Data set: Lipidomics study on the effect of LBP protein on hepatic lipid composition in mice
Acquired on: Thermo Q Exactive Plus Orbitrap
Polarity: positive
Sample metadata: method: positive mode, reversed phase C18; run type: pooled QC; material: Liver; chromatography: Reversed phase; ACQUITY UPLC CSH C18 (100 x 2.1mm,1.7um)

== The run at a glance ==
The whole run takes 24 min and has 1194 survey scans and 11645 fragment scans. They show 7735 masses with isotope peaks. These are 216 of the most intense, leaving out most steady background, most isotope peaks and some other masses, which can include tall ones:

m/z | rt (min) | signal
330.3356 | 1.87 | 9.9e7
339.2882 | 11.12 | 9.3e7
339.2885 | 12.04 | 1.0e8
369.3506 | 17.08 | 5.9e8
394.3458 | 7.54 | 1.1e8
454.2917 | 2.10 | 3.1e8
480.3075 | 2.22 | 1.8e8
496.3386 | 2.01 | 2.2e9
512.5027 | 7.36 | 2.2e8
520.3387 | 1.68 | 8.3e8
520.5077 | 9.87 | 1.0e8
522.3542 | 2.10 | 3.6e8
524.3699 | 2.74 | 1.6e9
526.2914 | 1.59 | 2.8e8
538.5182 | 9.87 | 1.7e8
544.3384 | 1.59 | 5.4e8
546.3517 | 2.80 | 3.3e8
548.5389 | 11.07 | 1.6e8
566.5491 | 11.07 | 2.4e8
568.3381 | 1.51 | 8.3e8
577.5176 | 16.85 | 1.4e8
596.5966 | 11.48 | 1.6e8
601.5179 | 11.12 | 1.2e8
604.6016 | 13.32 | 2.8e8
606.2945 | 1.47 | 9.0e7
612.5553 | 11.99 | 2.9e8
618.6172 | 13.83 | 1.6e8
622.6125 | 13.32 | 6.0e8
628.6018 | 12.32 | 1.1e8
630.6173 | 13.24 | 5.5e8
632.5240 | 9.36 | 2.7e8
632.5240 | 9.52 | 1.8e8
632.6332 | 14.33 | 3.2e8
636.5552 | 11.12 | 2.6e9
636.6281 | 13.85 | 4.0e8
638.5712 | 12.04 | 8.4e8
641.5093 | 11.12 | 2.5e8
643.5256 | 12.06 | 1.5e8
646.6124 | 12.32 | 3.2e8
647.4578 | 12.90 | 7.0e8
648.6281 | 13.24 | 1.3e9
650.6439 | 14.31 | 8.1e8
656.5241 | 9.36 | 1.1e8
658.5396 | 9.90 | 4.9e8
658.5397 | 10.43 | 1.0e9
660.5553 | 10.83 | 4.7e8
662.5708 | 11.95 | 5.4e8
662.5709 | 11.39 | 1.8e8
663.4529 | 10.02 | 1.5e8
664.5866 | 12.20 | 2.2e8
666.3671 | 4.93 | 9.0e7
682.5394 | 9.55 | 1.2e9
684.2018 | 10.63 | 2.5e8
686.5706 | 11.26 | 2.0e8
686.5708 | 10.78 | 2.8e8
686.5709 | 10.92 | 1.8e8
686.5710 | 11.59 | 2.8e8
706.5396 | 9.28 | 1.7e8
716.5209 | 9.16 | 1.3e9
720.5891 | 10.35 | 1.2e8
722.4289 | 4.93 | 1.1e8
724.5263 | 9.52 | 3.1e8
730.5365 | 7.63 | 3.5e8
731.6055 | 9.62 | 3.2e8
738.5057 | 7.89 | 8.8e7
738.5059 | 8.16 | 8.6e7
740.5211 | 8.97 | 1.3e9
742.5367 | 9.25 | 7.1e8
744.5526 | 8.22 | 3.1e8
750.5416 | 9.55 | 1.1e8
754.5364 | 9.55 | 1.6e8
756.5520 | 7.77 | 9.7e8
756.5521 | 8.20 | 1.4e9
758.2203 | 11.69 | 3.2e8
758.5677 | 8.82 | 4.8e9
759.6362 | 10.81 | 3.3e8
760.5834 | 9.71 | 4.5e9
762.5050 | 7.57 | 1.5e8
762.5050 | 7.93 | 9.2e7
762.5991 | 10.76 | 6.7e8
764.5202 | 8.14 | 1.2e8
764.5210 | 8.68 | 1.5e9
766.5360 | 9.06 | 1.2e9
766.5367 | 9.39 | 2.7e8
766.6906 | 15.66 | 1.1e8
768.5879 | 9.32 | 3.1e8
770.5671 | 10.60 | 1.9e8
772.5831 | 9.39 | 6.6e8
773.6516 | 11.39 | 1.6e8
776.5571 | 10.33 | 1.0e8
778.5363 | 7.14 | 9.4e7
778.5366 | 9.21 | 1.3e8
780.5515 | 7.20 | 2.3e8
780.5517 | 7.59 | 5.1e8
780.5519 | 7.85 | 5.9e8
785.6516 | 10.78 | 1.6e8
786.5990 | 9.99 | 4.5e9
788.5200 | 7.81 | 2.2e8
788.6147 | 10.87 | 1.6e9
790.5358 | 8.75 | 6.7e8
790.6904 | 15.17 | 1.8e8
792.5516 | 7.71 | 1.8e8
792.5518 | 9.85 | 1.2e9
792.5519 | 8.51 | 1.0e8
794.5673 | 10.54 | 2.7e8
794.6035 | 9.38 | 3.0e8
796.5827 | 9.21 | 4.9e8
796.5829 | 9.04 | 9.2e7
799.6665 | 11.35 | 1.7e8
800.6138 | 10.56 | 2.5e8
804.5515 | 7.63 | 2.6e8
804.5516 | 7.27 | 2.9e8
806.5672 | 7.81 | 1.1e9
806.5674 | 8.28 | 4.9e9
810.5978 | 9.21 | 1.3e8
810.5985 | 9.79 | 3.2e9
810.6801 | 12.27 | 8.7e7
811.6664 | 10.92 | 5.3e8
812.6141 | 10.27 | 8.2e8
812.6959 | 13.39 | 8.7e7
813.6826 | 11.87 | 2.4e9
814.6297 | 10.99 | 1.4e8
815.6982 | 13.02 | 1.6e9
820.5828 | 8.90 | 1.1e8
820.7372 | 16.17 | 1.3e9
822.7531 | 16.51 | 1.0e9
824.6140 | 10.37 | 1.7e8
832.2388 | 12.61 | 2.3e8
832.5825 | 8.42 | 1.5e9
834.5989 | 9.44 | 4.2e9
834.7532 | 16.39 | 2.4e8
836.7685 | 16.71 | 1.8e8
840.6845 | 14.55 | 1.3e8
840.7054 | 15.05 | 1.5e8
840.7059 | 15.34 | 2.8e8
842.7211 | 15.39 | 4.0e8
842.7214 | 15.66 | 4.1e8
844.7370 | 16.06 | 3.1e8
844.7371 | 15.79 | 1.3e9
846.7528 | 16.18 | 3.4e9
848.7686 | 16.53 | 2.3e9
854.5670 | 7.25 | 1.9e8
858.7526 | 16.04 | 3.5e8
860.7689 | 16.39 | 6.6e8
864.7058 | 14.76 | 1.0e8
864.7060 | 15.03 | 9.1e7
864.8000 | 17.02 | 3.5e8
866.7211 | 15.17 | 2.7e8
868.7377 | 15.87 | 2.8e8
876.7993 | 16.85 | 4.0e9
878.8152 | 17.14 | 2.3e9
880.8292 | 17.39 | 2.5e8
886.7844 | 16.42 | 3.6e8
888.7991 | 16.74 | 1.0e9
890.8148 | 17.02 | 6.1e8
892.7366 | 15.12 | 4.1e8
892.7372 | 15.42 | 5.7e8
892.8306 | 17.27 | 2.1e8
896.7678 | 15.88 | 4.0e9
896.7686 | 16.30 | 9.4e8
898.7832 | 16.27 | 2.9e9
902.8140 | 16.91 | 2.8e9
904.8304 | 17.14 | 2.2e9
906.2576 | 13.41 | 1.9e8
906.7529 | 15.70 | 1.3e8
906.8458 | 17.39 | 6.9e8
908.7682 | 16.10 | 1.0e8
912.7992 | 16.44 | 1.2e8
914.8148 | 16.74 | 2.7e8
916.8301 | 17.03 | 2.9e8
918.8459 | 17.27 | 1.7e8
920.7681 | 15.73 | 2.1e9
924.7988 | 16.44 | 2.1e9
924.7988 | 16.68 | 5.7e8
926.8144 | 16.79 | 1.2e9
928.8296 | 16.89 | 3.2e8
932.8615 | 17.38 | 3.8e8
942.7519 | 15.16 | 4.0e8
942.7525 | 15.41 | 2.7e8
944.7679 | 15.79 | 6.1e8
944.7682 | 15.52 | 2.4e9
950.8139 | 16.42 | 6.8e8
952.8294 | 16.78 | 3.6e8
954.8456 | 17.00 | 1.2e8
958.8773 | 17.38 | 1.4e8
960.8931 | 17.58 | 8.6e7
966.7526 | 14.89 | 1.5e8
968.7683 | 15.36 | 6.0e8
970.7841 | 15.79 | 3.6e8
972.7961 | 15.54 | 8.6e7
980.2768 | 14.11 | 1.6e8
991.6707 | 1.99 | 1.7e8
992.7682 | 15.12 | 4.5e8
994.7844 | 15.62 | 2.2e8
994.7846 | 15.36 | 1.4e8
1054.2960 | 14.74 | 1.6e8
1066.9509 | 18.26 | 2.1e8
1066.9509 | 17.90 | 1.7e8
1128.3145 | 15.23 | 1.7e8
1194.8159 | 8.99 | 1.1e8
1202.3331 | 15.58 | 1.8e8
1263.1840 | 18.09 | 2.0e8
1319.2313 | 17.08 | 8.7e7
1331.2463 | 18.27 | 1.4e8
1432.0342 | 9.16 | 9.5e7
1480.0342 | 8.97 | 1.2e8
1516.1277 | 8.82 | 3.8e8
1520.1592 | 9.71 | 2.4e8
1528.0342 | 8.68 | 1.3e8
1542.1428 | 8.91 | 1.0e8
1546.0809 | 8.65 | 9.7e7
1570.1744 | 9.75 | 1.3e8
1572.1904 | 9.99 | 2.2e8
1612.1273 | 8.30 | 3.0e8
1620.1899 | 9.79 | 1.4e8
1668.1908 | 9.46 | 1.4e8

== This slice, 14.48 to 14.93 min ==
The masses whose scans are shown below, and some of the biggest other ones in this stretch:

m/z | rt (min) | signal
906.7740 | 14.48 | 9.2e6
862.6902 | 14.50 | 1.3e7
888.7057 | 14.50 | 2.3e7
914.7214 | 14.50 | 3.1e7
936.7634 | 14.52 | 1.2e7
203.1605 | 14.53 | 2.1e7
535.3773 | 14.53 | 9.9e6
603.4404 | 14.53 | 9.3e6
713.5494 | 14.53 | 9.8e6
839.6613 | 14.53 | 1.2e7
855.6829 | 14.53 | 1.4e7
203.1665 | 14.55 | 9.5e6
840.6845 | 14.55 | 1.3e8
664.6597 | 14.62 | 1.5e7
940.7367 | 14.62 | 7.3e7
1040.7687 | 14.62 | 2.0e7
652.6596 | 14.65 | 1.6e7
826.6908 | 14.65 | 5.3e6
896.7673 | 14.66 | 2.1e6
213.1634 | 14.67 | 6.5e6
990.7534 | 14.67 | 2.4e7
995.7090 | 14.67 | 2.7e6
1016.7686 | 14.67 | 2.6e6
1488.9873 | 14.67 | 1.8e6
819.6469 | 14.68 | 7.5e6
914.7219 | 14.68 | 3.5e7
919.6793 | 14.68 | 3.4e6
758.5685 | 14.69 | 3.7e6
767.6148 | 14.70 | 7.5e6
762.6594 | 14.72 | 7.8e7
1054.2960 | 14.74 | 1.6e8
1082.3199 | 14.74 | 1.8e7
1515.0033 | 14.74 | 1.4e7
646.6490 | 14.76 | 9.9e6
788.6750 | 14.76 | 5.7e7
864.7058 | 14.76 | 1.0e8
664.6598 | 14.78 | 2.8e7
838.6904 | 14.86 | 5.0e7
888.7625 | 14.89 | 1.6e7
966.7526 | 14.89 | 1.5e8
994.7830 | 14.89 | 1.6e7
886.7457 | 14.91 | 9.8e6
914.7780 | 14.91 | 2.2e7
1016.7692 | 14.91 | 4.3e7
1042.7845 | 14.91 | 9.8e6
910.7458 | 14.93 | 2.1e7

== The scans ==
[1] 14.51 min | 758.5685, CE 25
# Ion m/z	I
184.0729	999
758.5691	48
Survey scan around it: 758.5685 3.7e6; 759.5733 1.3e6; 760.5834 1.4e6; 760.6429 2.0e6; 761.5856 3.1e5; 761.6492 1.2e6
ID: [M+H]+ of PC 34:2, C42H80NO8P. (p = 0.99).
Peaks: 184.0729 = C5H15NO4P+ | 758.5691 = C42H81NO8P+ precursor

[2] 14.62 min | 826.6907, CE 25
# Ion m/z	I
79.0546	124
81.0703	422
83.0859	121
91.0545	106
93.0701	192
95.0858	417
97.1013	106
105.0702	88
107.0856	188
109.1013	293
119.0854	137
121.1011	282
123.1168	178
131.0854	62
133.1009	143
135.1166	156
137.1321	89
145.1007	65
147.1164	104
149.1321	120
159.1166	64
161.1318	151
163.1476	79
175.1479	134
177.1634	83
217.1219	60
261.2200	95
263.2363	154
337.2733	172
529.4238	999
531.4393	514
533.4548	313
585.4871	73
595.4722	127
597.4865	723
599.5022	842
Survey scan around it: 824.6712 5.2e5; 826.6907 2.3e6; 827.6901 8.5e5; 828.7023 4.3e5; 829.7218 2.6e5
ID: Lipid: TG 49:6 (C52H88O6, [M+NH4]+).
Peaks: 79.0546 = C6H7+ | 81.0703 = C6H9+ | 83.0859 = C6H11+ | 91.0545 = C7H7+ | 93.0701 = C7H9+ | 95.0858 = C7H11+ | 97.1013 = C7H13+ | 105.0702 = C8H9+ | 107.0856 = C8H11+ | 109.1013 = C8H13+ | 119.0854 = C9H11+ | 121.1011 = C9H13+ | 123.1168 = C9H15+ | 131.0854 = C10H11+ | 133.1009 = C10H13+ | 135.1166 = C10H15+ | 137.1321 = C10H17+ | 145.1007 = C11H13+ | 147.1164 = C11H15+ | 149.1321 = C11H17+ | 159.1166 = C12H15+ | 161.1318 = C12H17+ | 163.1476 = C12H19+ | 175.1479 = C13H19+ | 177.1634 = C13H21+ | 217.1219 = C14H17O2+ | 263.2363 = C18H31O+ | 337.2733 = C21H37O3+ | 529.4238 = C34H57O4+ | 531.4393 = C34H59O4+ | 585.4871 = C38H65O4+ | 595.4722 = C39H63O4+ | 597.4865 = C39H65O4+ | 599.5022 = C39H67O4+

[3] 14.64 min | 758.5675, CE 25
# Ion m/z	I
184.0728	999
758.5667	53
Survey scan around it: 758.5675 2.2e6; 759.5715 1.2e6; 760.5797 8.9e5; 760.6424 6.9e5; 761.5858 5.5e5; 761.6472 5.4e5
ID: [M+H]+ of PC 34:2, C42H80NO8P. (p = 0.99).
Peaks: 184.0728 = C5H15NO4P+ | 758.5667 = C42H81NO8P+ precursor

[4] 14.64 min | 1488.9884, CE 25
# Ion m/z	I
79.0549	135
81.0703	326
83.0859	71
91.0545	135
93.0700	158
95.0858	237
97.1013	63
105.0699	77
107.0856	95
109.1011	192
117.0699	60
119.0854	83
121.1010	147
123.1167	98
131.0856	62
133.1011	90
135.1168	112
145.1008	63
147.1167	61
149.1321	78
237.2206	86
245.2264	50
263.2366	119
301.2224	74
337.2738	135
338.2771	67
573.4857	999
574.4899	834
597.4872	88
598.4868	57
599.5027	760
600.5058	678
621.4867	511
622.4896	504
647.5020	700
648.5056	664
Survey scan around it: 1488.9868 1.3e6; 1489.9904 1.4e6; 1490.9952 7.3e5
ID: Tentative composition C83H144NO17P2+. Some main peaks are unassigned, so the spectrum may be mixed.

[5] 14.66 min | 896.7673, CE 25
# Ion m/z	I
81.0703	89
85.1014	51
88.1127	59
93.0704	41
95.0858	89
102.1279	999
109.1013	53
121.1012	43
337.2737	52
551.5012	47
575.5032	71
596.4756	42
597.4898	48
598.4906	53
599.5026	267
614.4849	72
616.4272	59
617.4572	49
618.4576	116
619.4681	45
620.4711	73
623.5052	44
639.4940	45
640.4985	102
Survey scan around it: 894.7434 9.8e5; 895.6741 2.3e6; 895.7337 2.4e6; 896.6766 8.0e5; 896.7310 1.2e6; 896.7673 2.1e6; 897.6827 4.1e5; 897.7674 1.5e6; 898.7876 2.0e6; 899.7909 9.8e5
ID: Ion formula C57H102NO6+; adduct and structure open. (p = 0.92). Likely class: Glycerolipids.
Peaks: 81.0703 = C6H9+ | 85.1014 = C6H13+ | 93.0704 = C7H9+ | 95.0858 = C7H11+ | 109.1013 = C8H13+ | 121.1012 = C9H13+ | 337.2737 = C21H37O3+ | 575.5032 = C37H67O4+ | 597.4898 = C39H65O4+ | 599.5026 = C39H67O4+ | 623.5052 = C41H67O4+

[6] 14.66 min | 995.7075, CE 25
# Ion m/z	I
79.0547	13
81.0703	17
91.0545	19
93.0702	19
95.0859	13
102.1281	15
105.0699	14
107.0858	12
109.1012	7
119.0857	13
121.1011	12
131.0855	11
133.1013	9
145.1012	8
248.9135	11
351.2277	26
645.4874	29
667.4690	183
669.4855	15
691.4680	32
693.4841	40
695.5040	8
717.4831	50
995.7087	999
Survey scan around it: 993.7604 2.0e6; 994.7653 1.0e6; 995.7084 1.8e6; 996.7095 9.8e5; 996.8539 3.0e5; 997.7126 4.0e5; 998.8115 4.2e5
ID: Tentative composition C65H96NaO6+.
Peaks: 79.0547 = C6H7+ | 81.0703 = C6H9+ | 91.0545 = C7H7+ | 93.0702 = C7H9+ | 95.0859 = C7H11+ | 105.0699 = C8H9+ | 107.0858 = C8H11+ | 109.1012 = C8H13+ | 119.0857 = C9H11+ | 121.1011 = C9H13+ | 131.0855 = C10H11+ | 133.1013 = C10H13+ | 145.1012 = C11H13+ | 667.4690 = C43H64NaO4+ | 669.4855 = C43H66NaO4+ | 691.4680 = C45H64NaO4+ | 693.4841 = C45H66NaO4+ | 995.7087 = C65H96NaO6+ precursor

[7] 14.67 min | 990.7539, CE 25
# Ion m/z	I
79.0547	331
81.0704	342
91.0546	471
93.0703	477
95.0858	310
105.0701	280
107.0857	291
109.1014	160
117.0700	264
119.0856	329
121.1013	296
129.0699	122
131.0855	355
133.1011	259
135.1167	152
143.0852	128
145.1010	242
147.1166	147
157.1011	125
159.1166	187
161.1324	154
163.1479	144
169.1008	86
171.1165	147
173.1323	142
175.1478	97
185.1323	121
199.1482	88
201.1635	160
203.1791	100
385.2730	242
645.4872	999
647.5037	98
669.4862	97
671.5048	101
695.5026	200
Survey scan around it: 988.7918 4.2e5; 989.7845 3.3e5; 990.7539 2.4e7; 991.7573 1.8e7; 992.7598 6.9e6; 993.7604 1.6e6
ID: Ion C65H100NO6+, likely [M+NH4]+ of C65H96O6; structure open. (p = 0.99). Likely class: Glycerolipids.
Peaks: 79.0547 = C6H7+ | 81.0704 = C6H9+ | 91.0546 = C7H7+ | 93.0703 = C7H9+ | 95.0858 = C7H11+ | 105.0701 = C8H9+ | 107.0857 = C8H11+ | 109.1014 = C8H13+ | 117.0700 = C9H9+ | 119.0856 = C9H11+ | 121.1013 = C9H13+ | 129.0699 = C10H9+ | 131.0855 = C10H11+ | 133.1011 = C10H13+ | 135.1167 = C10H15+ | 143.0852 = C11H11+ | 145.1010 = C11H13+ | 147.1166 = C11H15+ | 157.1011 = C12H13+ | 159.1166 = C12H15+ | 161.1324 = C12H17+ | 163.1479 = C12H19+ | 169.1008 = C13H13+ | 171.1165 = C13H15+ | 173.1323 = C13H17+ | 175.1478 = C13H19+ | 185.1323 = C14H17+ | 199.1482 = C15H19+ | 201.1635 = C15H21+ | 203.1791 = C15H23+ | 385.2730 = C25H37O3+ | 645.4872 = C43H65O4+ | 647.5037 = C43H67O4+ | 669.4862 = C45H65O4+ | 671.5048 = C45H67O4+ | 695.5026 = C47H67O4+

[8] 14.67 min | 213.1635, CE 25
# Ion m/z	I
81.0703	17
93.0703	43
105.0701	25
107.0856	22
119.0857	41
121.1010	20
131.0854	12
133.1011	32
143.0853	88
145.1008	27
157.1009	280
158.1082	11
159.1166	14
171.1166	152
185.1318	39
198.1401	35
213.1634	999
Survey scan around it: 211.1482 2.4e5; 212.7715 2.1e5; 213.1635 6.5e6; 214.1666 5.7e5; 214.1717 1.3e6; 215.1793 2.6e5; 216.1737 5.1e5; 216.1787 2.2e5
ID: Ion formula C16H21+; adduct and structure open. (p = 1.00).
Peaks: 81.0703 = C6H9+ (C10H12 lost) | 93.0703 = C7H9+ (C9H12 lost) | 105.0701 = C8H9+ (C8H12 lost) | 107.0856 = C8H11+ (C8H10 lost) | 119.0857 = C9H11+ (C7H10 lost) | 121.1010 = C9H13+ (C7H8 lost) | 131.0854 = C10H11+ (C6H10 lost) | 133.1011 = C10H13+ (C6H8 lost) | 143.0853 = C11H11+ (C5H10 lost) | 145.1008 = C11H13+ (C5H8 lost) | 157.1009 = C12H13+ (C4H8 lost) | 159.1166 = C12H15+ (C4H6 lost) | 171.1166 = C13H15+ (C3H6 lost) | 185.1318 = C14H17+ (C2H4 lost) | 198.1401 = C15H18+• | 213.1634 = C16H21+ precursor

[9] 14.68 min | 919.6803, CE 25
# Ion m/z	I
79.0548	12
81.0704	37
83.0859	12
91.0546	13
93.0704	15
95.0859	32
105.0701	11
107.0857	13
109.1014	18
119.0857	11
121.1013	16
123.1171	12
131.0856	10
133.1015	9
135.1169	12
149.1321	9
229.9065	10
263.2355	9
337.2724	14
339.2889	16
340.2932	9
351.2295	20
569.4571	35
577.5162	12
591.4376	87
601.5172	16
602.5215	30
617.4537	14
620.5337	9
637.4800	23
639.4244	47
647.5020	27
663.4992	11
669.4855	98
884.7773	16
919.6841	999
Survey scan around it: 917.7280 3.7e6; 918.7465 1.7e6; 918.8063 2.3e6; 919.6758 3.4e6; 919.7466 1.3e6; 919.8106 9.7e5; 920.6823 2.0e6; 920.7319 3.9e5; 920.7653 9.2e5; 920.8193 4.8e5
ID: Tentative composition C59H92NaO6+.
Peaks: 79.0548 = C6H7+ | 81.0704 = C6H9+ | 83.0859 = C6H11+ | 91.0546 = C7H7+ | 93.0704 = C7H9+ | 95.0859 = C7H11+ | 105.0701 = C8H9+ | 107.0857 = C8H11+ | 109.1014 = C8H13+ | 119.0857 = C9H11+ | 121.1013 = C9H13+ | 123.1171 = C9H15+ | 131.0856 = C10H11+ | 133.1015 = C10H13+ | 135.1169 = C10H15+ | 149.1321 = C11H17+ | 263.2355 = C16H32NaO+ | 337.2724 = C19H38NaO3+ | 351.2295 = C22H32NaO2+ | 577.5162 = C35H70NaO4+ | 591.4376 = C37H60NaO4+ | 601.5172 = C37H70NaO4+ | 617.4537 = C39H62NaO4+ | 637.4800 = C39H66NaO5+ | 669.4855 = C43H66NaO4+ | 919.6841 = C59H92NaO6+ precursor

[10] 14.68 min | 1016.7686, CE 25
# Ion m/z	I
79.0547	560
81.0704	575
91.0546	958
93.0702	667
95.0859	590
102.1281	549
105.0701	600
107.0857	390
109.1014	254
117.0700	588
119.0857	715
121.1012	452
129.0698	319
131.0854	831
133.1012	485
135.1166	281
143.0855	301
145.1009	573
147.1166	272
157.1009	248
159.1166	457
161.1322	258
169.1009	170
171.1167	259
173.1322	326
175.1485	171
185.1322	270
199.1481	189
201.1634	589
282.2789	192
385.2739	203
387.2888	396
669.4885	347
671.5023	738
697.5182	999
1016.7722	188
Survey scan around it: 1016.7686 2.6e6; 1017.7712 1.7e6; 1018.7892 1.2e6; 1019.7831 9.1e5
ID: Ion formula C67H102NO6+; adduct and structure open. (p = 0.98). Likely class: Glycerolipids.
Peaks: 79.0547 = C6H7+ | 81.0704 = C6H9+ | 91.0546 = C7H7+ | 93.0702 = C7H9+ | 95.0859 = C7H11+ | 105.0701 = C8H9+ | 107.0857 = C8H11+ | 109.1014 = C8H13+ | 117.0700 = C9H9+ | 119.0857 = C9H11+ | 121.1012 = C9H13+ | 129.0698 = C10H9+ | 131.0854 = C10H11+ | 133.1012 = C10H13+ | 135.1166 = C10H15+ | 143.0855 = C11H11+ | 145.1009 = C11H13+ | 147.1166 = C11H15+ | 157.1009 = C12H13+ | 159.1166 = C12H15+ | 161.1322 = C12H17+ | 169.1009 = C13H13+ | 171.1167 = C13H15+ | 173.1322 = C13H17+ | 175.1485 = C13H19+ | 185.1322 = C14H17+ | 199.1481 = C15H19+ | 201.1634 = C15H21+ | 282.2789 = C18H36NO+ | 385.2739 = C25H37O3+ | 387.2888 = C25H39O3+ | 669.4885 = C45H65O4+ | 671.5023 = C45H67O4+ | 697.5182 = C47H69O4+ | 1016.7722 = C67H102NO6+ precursor

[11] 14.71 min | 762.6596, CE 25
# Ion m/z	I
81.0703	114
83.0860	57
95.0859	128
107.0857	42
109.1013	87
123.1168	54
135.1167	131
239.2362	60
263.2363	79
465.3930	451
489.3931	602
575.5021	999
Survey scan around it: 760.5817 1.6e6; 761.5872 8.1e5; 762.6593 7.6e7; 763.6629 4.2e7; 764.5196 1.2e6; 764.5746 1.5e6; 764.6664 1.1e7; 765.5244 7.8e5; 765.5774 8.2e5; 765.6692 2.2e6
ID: [M+NH4]+ of TG 44:3, C47H84O6 (rule-based lipid annotation).
Peaks: 81.0703 = C6H9+ | 83.0860 = C6H11+ | 95.0859 = C7H11+ | 107.0857 = C8H11+ | 109.1013 = C8H13+ | 123.1168 = C9H15+ | 135.1167 = C10H15+ | 263.2363 = C18H31O+ | 465.3930 = C29H53O4+ | 489.3931 = C31H53O4+ | 575.5021 = C37H67O4+ (C10H21NO2 lost)

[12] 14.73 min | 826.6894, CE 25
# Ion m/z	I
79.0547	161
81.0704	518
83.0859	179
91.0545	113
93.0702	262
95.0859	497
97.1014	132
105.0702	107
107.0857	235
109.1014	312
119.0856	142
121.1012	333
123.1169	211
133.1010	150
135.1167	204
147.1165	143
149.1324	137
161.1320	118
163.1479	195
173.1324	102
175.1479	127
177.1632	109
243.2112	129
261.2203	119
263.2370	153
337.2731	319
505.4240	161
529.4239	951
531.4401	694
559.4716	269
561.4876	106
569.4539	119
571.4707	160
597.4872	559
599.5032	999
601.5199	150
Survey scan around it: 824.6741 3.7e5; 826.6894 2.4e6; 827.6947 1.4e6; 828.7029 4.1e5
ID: [M+NH4]+ of TG 49:6, C52H88O6 (rule-based lipid annotation).
Peaks: 79.0547 = C6H7+ | 81.0704 = C6H9+ | 83.0859 = C6H11+ | 91.0545 = C7H7+ | 93.0702 = C7H9+ | 95.0859 = C7H11+ | 97.1014 = C7H13+ | 105.0702 = C8H9+ | 107.0857 = C8H11+ | 109.1014 = C8H13+ | 119.0856 = C9H11+ | 121.1012 = C9H13+ | 123.1169 = C9H15+ | 133.1010 = C10H13+ | 135.1167 = C10H15+ | 147.1165 = C11H15+ | 149.1324 = C11H17+ | 161.1320 = C12H17+ | 163.1479 = C12H19+ | 173.1324 = C13H17+ | 175.1479 = C13H19+ | 177.1632 = C13H21+ | 243.2112 = C18H27+ | 263.2370 = C18H31O+ | 337.2731 = C21H37O3+ | 505.4240 = C32H57O4+ | 529.4239 = C34H57O4+ | 531.4401 = C34H59O4+ | 559.4716 = C36H63O4+ | 561.4876 = C36H65O4+ | 571.4707 = C37H63O4+ | 597.4872 = C39H65O4+ | 599.5032 = C39H67O4+ | 601.5199 = C39H69O4+

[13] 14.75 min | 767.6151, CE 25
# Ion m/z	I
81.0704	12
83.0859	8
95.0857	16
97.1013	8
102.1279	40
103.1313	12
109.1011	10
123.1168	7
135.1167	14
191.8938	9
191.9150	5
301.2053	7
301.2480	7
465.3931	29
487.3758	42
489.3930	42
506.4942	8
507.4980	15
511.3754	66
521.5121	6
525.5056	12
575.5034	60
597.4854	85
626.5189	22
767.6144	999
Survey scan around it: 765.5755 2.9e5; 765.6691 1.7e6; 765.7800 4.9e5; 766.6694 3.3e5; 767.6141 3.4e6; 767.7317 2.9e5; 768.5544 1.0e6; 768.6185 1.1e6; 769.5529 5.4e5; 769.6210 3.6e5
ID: Comes out with scan 11, and together they fit one molecule, C47H84O6, as [M+NH4]+ there and [M+Na]+ here. The ion is then C47H84NaO6+.
Peaks: 81.0704 = C6H9+ | 83.0859 = C6H11+ | 95.0857 = C7H11+ | 97.1013 = C7H13+ | 109.1011 = C8H13+ | 123.1168 = C9H15+ | 135.1167 = C10H15+ | 487.3758 = C29H52NaO4+ | 511.3754 = C31H52NaO4+ | 525.5056 = C37H65O+ | 597.4854 = C37H66NaO4+ (C10H18O2 lost) | 767.6144 = C47H84NaO6+ precursor

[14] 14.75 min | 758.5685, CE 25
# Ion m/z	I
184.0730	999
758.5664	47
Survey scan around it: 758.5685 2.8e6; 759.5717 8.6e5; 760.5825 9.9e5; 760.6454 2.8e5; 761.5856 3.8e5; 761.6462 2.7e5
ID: [M+H]+ of PC 34:2, C42H80NO8P. (p = 0.99).
Peaks: 184.0730 = C5H15NO4P+ | 758.5664 = C42H81NO8P+ precursor

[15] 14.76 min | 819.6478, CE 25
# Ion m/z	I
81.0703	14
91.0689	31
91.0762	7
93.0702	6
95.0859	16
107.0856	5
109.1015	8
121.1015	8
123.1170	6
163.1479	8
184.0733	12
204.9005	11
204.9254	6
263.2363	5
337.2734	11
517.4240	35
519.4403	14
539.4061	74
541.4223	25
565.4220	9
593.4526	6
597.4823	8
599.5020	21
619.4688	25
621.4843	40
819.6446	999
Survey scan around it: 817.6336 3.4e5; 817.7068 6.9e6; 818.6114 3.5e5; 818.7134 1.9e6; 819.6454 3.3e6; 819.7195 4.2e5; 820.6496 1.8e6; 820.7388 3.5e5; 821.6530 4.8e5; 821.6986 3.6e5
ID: Tentative composition C51H88NaO6+.
Peaks: 81.0703 = C6H9+ | 91.0762 = C4H11O2+ | 93.0702 = C7H9+ | 95.0859 = C7H11+ | 107.0856 = C8H11+ | 109.1015 = C8H13+ | 121.1015 = C9H13+ | 123.1170 = C9H15+ | 163.1479 = C12H19+ | 263.2363 = C18H31O+ | 539.4061 = C33H56NaO4+ | 541.4223 = C33H58NaO4+ | 565.4220 = C35H58NaO4+ | 593.4526 = C37H62NaO4+ | 619.4688 = C39H64NaO4+ | 621.4843 = C39H66NaO4+ (C12H22O2 lost) | 819.6446 = C51H88NaO6+ precursor

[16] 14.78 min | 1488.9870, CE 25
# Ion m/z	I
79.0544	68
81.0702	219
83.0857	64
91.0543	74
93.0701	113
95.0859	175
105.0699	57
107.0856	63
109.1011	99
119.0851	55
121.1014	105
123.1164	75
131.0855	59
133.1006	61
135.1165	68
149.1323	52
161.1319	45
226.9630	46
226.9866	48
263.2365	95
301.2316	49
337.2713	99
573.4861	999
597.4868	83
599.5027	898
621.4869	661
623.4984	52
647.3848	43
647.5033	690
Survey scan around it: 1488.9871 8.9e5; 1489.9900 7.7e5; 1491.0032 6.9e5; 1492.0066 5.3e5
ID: Tentative composition C83H144NO17P2+. Some main peaks are unassigned, so the spectrum may be mixed.

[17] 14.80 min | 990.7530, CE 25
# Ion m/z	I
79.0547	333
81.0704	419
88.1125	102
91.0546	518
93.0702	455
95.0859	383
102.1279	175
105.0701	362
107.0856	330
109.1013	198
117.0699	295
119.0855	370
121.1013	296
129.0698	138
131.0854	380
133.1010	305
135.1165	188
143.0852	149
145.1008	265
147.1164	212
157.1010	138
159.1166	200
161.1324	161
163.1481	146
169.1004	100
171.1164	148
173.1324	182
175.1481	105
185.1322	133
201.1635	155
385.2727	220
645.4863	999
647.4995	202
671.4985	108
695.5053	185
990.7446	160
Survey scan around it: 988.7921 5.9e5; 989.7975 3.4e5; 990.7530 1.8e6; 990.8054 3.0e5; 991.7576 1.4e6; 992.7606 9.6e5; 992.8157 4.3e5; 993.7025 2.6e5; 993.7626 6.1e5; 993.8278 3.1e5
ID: Ion formula C63H101NNaO6+; adduct and structure open. Another ion of the same compound would help confirm this. (p = 0.92).
Peaks: 79.0547 = C6H7+ | 81.0704 = C6H9+ | 88.1125 = C5H14N+ | 91.0546 = C7H7+ | 93.0702 = C7H9+ | 95.0859 = C7H11+ | 102.1279 = C6H16N+ | 105.0701 = C8H9+ | 107.0856 = C8H11+ | 109.1013 = C8H13+ | 117.0699 = C9H9+ | 119.0855 = C9H11+ | 121.1013 = C9H13+ | 129.0698 = C10H9+ | 131.0854 = C10H11+ | 133.1010 = C10H13+ | 135.1165 = C10H15+ | 143.0852 = C11H11+ | 145.1008 = C11H13+ | 147.1164 = C11H15+ | 157.1010 = C12H13+ | 159.1166 = C12H15+ | 161.1324 = C12H17+ | 163.1481 = C12H19+ | 171.1164 = C13H15+ | 173.1324 = C13H17+ | 175.1481 = C13H19+ | 185.1322 = C14H17+ | 201.1635 = C15H21+ | 647.4995 = C41H68NaO4+ | 990.7446 = C63H101NNaO6+ precursor

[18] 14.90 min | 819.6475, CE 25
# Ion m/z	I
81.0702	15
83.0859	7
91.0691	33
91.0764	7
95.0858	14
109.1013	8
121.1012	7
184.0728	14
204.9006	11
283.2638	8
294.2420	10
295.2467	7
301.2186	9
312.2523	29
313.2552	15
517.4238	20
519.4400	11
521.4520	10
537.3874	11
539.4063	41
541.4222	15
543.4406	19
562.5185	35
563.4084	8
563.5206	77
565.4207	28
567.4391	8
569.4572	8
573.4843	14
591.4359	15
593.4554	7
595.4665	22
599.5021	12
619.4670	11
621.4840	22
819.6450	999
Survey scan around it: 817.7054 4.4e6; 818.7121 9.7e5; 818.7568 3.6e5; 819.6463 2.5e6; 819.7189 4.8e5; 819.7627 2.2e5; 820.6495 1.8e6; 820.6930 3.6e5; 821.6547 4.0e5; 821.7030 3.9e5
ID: Tentative composition C51H88NaO6+.
Peaks: 81.0702 = C6H9+ | 83.0859 = C6H11+ | 91.0764 = C4H11O2+ | 95.0858 = C7H11+ | 109.1013 = C8H13+ | 121.1012 = C9H13+ | 283.2638 = C18H35O2+ | 539.4063 = C33H56NaO4+ | 541.4222 = C33H58NaO4+ | 563.4084 = C35H56NaO4+ | 563.5206 = C40H67O+ | 567.4391 = C35H60NaO4+ | 573.4843 = C35H66NaO4+ | 621.4840 = C39H66NaO4+ (C12H22O2 lost) | 819.6450 = C51H88NaO6+ precursor

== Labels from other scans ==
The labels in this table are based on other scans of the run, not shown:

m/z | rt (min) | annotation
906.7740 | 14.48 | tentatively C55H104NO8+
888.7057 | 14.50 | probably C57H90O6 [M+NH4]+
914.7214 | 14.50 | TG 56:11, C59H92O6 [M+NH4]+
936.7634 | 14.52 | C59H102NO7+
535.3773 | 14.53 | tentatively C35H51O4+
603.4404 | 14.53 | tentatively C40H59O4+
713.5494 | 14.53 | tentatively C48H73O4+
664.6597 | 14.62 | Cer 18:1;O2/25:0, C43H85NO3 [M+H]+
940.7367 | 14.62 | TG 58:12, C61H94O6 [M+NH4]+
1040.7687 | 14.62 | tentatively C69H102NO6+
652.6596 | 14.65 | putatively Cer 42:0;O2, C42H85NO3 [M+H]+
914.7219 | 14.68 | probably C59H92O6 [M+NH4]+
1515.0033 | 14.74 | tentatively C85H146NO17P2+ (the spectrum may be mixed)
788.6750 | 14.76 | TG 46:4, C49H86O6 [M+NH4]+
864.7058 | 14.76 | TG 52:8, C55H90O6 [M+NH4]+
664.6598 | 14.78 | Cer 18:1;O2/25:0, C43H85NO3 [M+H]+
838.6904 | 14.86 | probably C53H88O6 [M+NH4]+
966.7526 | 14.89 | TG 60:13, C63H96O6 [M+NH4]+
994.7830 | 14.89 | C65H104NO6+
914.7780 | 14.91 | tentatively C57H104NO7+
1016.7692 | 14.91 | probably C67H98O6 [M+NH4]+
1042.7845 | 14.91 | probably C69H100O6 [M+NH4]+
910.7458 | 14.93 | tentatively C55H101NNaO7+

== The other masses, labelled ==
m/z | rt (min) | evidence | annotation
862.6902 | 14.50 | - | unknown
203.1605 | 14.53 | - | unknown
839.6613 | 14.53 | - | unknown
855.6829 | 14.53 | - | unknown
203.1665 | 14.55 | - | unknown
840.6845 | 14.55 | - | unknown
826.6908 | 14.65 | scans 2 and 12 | TG 49:6, C52H88O6 [M+NH4]+
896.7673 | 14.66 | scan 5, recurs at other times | C57H102NO6+ (perhaps background, or a peak's tail)
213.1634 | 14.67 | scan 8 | C16H21+
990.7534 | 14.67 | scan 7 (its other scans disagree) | probably C65H96O6 [M+NH4]+
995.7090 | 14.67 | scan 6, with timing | probably [M+Na]+ of the molecule that gives 990.7534 (C65H96O6)
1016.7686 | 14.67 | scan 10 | C67H102NO6+
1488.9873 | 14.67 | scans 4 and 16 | tentatively C83H144NO17P2+ (the spectrum may be mixed)
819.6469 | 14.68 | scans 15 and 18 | tentatively C51H88NaO6+
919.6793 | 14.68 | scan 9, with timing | probably [M+Na]+ of the molecule that gives 914.7219 (C59H92O6)
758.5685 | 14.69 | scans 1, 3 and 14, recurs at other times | PC 34:2, C42H80NO8P [M+H]+ (perhaps background, or a peak's tail)
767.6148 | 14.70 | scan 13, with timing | probably [M+Na]+ of the molecule that gives 762.6594 (TG 44:3)
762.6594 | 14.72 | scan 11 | TG 44:3, C47H84O6 [M+NH4]+
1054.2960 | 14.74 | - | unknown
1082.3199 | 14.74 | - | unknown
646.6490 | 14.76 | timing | probably [M+H-H2O]+ of the molecule that gives 664.6598 (Cer 18:1;O2/25:0)
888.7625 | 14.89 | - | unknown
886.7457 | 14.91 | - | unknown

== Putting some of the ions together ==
- At 14.67 min, 2 masses probably come from one molecule, C65H96O6: 990.7534 [M+NH4]+ and 995.7090 [M+Na]+.
- At 14.68 min, 2 masses probably come from one molecule, C59H92O6: 914.7219 [M+NH4]+ and 919.6793 [M+Na]+.
- At 14.72 min, 2 masses probably come from one molecule, TG 44:3 (C47H84O6): 762.6594 [M+NH4]+ and 767.6148 [M+Na]+.
- At 14.78 min, 2 masses probably come from one molecule, Cer 18:1;O2/25:0 (C43H85NO3): 664.6598 [M+H]+ and 646.6490 [M+H-H2O]+.